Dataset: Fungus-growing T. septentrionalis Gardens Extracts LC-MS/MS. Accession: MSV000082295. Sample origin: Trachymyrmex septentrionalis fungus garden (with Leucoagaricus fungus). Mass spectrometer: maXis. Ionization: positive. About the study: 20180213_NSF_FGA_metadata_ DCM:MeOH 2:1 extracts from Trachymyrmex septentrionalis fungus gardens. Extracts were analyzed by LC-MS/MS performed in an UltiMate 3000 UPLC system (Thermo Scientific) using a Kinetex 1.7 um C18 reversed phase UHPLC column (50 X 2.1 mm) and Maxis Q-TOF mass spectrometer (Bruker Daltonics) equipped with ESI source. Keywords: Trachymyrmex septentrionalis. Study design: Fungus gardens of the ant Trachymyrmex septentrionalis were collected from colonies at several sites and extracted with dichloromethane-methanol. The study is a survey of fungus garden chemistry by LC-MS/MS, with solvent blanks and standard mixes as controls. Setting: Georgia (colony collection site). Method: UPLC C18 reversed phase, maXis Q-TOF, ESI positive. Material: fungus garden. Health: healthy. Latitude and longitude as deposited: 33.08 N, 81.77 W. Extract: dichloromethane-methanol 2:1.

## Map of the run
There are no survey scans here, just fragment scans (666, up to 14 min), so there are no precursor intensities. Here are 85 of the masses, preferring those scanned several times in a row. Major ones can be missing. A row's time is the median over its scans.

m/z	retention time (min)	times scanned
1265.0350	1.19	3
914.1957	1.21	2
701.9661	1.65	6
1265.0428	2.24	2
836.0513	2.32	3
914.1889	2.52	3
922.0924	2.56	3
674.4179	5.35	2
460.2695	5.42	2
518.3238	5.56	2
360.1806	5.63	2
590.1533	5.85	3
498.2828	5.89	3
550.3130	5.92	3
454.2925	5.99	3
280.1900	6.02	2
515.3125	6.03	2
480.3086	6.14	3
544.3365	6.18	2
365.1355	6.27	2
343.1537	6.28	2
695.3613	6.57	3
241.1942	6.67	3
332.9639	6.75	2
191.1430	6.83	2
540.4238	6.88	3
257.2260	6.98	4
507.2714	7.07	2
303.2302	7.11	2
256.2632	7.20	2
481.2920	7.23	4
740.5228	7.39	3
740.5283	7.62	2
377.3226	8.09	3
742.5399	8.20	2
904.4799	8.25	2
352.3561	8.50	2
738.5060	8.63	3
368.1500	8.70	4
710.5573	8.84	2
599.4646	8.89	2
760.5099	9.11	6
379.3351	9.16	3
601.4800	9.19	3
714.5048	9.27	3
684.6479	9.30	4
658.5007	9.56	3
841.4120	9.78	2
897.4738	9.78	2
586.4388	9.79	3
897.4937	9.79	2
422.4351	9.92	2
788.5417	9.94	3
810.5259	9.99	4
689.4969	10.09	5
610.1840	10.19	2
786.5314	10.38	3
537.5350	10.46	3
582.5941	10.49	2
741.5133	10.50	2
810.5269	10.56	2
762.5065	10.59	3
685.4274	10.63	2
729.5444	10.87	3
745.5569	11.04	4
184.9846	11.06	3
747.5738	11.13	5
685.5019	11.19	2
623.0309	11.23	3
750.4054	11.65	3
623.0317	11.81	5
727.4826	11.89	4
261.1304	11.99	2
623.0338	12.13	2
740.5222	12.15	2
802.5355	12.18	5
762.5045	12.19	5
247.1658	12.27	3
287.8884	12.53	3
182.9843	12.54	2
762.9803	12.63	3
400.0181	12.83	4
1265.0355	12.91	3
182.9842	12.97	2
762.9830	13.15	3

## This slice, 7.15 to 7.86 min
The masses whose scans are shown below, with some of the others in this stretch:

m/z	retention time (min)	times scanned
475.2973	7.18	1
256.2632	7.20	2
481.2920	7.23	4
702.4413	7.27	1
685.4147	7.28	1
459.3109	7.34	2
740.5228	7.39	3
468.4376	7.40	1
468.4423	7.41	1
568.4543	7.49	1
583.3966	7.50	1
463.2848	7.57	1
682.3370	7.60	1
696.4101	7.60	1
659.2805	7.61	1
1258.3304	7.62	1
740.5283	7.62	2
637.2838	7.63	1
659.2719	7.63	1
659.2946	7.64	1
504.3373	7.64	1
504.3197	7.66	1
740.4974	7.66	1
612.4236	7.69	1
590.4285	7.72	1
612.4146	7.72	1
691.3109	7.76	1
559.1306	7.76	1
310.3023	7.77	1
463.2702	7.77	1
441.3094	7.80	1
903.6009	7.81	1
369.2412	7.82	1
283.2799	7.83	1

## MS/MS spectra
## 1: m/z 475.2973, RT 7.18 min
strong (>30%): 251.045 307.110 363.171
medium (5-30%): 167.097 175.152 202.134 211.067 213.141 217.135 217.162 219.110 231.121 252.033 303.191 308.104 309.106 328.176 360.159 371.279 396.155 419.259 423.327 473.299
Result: [M+H]+ of C28H43O4P; best candidate, uncertain: bis(2,4-ditert-butylphenyl) hydrogen phosphate, CC(C)(C)c1ccc(OP(=O)(O)Oc2ccc(C(C)(C)C)cc2C(C)(C)C)c(C(C)(C)C)c1. Estimated probability 0.63. Class: Organic phosphoric acids and derivatives. This scan alone may not settle the call.
Possible structures for C28H43O4P [M+H]+ (probability):
  bis(2,4-ditert-butylphenyl) hydrogen phosphate, CC(C)(C)c1ccc(OP(=O)(O)Oc2ccc(C(C)(C)C)cc2C(C)(C)C)c(C(C)(C)C)c1: 0.63
  not listed: 0.37
Assigned peaks:
  363.171 C20H28O4P+ (loss of C8H16)
  307.110 C16H20O4P+ (loss of C12H24)
  251.045 C12H12O4P+
  202.134 C14H18O+•

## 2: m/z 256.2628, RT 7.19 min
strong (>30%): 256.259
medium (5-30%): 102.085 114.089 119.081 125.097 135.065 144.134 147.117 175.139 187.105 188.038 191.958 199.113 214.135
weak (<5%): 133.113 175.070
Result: No confident formula. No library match.

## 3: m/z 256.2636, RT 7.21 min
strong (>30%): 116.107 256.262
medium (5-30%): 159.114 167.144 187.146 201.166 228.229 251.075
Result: Ion formula probably C16H34NO+.

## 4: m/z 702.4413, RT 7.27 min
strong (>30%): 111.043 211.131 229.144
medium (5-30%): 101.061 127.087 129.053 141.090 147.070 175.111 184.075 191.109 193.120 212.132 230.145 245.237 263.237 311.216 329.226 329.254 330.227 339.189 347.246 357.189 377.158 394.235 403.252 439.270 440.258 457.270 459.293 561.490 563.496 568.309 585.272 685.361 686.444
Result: Ion formula probably C36H64NO12+. Estimated probability 0.58.
Assigned peaks:
  459.293 C24H43O8+
  457.270 C23H39NO8+•
  439.270 C24H39O7+
  377.158 C20H25O7+
  357.189 C18H29O7+
  330.227 C17H32NO5+
  329.226 C25H29+
  263.237 C18H31O+
  229.144 C12H21O4+
  184.075 C12H10NO+
  175.111 C12H15O+
  141.090 C8H13O2+
  111.043 C6H7O2+

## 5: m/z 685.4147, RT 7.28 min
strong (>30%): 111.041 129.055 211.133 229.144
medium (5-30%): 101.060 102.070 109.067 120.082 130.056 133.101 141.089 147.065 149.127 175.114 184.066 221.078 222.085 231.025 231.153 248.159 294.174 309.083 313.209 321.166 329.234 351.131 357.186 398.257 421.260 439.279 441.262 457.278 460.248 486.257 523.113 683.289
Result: Low-mass fragments fit 133.101 C10H13+. No confident formula. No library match.

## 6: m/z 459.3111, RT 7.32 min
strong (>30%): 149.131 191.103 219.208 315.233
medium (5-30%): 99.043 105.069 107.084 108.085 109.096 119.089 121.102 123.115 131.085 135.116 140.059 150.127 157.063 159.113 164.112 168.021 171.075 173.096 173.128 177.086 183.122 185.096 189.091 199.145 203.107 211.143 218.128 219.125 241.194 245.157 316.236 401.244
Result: Ion formula probably C28H43O5+. This scan alone may not settle the call.

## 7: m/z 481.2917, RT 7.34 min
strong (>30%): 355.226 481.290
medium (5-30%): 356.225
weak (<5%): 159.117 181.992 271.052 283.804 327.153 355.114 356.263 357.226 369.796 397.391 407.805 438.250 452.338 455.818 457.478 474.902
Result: Likely formula C28H42O5 ([M+Na]+, ion C28H42NaO5+). This scan alone may not settle the call. Estimated probability 0.78.
Possible structures for C28H42O5 [M+Na]+ (probability):
  Chaxine B, CC(C)C(C)C=CC(C)C1CCC2C(=CC(=O)OC3(C)CCC(O)CC3=O)C(=O)CCC21C: 0.29
  CC(C)C(C)C=CC(C)C1CCC2C(=CC(=O)OC3CCC(C)(O)C(=O)C3)C(=O)CCC21C: 0.04
  not listed: 0.67
Assigned peaks:
  481.290 C28H42NaO5+ (precursor)
  159.117 C12H15+

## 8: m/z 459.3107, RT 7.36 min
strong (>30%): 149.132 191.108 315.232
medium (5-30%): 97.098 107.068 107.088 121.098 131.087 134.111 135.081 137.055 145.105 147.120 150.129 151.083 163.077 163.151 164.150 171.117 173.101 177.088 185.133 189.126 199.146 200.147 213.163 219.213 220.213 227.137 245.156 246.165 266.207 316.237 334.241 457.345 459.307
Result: Ion formula probably C28H43O5+. This scan alone may not settle the call. Estimated probability 0.81.
Assigned peaks:
  459.307 C28H43O5+ (precursor)
  315.232 C21H31O2+ (loss of C7H12O3)
  213.163 C16H21+
  191.108 C12H15O2+
  185.133 C14H17+
  171.117 C13H15+
  149.132 C11H17+
  135.081 C9H11O+

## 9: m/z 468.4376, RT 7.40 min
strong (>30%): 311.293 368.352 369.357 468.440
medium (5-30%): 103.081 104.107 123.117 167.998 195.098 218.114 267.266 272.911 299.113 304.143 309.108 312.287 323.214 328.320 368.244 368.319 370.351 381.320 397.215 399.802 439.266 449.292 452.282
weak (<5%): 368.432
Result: Ion formula probably C29H58NO3+. This scan alone may not settle the call.

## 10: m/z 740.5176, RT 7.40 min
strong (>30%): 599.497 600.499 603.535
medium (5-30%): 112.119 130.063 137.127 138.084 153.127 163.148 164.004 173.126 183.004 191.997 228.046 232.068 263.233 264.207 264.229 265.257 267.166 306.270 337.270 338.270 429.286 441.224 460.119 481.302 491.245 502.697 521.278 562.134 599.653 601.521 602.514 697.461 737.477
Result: Ion formula probably C41H75NO8P+. Estimated probability 0.62.
Assigned peaks:
  603.535 C39H71O4+ (loss of C2H4NO4P)
  602.514 C38H68NO4+ (loss of C3H7O4P)
  601.521 C39H69O4+ (loss of C2H6NO4P)
  600.499 C38H66NO4+ (loss of C3H9O4P)
  338.270 C20H36NO3+
  264.207 C17H28O2+•
  191.997 C9H5O3P+•
  183.004 C4H8O6P+
  163.148 C12H19+
  153.127 C10H17O+

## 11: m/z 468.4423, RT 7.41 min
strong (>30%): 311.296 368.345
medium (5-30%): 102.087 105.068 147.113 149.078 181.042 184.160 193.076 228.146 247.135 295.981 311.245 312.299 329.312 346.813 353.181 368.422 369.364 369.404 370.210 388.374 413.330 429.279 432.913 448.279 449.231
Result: Ion formula probably C29H58NO3+. This scan alone may not settle the call.

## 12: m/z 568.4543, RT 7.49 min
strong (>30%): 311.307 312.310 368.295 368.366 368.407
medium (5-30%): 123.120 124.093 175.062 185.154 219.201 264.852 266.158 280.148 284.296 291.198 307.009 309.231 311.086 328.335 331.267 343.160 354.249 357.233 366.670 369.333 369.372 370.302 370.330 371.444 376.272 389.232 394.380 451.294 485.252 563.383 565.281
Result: Ion formula probably C33H62NO6+. This scan alone may not settle the call.

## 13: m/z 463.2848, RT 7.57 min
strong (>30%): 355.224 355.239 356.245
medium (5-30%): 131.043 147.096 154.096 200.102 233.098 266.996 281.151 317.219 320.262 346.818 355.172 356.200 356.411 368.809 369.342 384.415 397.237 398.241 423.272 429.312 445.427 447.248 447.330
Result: Ion formula probably C28H40NaO4+. This scan alone may not settle the call. Estimated probability 0.64.
Possible structures for C28H40O4 [M+Na]+ (probability):
  Jiangxienone, CC(C)C(C)C=CC(C)C1CCC2C(=CC(=O)OC3(C)CCC=CC3=O)C(=O)CCC21C: 0.20
  not listed: 0.80
Assigned peaks:
  447.248 C27H36NaO4+ (loss of CH4)
  398.241 C23H35NaO4+•
  356.200 C22H28O4+•
  355.224 C21H32NaO3+ (loss of C7H8O)
  281.151 C17H22NaO2+ (loss of C11H18O2)
  233.098 C17H13O+

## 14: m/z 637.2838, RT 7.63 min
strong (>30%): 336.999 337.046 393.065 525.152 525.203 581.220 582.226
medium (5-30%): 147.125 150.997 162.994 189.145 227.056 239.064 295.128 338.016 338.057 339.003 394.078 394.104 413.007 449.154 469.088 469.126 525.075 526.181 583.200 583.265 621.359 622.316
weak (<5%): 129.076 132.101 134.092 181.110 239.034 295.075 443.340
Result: Mass differences fit C4H8 to 581.220. Low-mass fragments fit 147.125 C5H15N4O+. No confident formula. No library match.

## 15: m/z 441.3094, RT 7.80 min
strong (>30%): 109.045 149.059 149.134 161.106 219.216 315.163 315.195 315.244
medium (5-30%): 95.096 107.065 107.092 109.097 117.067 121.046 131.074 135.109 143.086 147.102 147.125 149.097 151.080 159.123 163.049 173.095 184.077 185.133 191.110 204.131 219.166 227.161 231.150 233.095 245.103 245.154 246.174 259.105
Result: Low-mass fragments fit 147.125 C5H15N4O+, 143.086 C11H11+. No confident formula. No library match.

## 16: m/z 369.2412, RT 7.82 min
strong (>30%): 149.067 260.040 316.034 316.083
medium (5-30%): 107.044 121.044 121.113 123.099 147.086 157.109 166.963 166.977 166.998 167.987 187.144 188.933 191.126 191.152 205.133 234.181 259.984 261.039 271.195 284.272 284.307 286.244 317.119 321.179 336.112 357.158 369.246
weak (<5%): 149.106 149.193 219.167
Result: Ion formula probably C22H34NaO3+. This ion alone may not settle the call. Some main peaks are unassigned, so the spectrum may be mixed.

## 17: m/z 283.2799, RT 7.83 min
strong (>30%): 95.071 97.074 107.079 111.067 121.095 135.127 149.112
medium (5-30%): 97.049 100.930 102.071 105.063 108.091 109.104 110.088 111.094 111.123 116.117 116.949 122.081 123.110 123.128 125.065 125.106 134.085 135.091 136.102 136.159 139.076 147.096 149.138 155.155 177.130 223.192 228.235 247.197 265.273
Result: No confident formula. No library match.

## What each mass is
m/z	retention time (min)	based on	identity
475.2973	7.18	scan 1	tentatively bis(2,4-ditert-butylphenyl) hydrogen phosphate, C28H43O4P [M+H]+, usually a lab contaminant
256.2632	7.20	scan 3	tentatively C16H34NO+
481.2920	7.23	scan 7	probably C28H42O5 [M+Na]+
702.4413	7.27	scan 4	tentatively C36H64NO12+
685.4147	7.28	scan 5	not assigned
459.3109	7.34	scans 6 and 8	tentatively C28H43O5+
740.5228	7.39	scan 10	tentatively C41H75NO8P+
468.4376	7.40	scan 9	tentatively C29H58NO3+
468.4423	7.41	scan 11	tentatively C29H58NO3+
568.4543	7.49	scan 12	tentatively C33H62NO6+
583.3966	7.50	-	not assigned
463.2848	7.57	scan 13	tentatively C28H40NaO4+
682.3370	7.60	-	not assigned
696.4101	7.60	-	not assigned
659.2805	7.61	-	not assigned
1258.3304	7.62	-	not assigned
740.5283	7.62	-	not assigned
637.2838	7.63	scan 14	not assigned
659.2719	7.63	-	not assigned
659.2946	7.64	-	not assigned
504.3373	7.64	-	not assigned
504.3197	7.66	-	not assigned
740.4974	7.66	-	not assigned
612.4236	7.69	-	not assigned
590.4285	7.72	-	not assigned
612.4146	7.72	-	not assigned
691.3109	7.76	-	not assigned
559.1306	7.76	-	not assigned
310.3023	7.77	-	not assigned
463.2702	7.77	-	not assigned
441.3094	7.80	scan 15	not assigned
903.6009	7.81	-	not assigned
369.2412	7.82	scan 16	tentatively C22H34NaO3+ (the spectrum may be mixed)
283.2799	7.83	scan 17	not assigned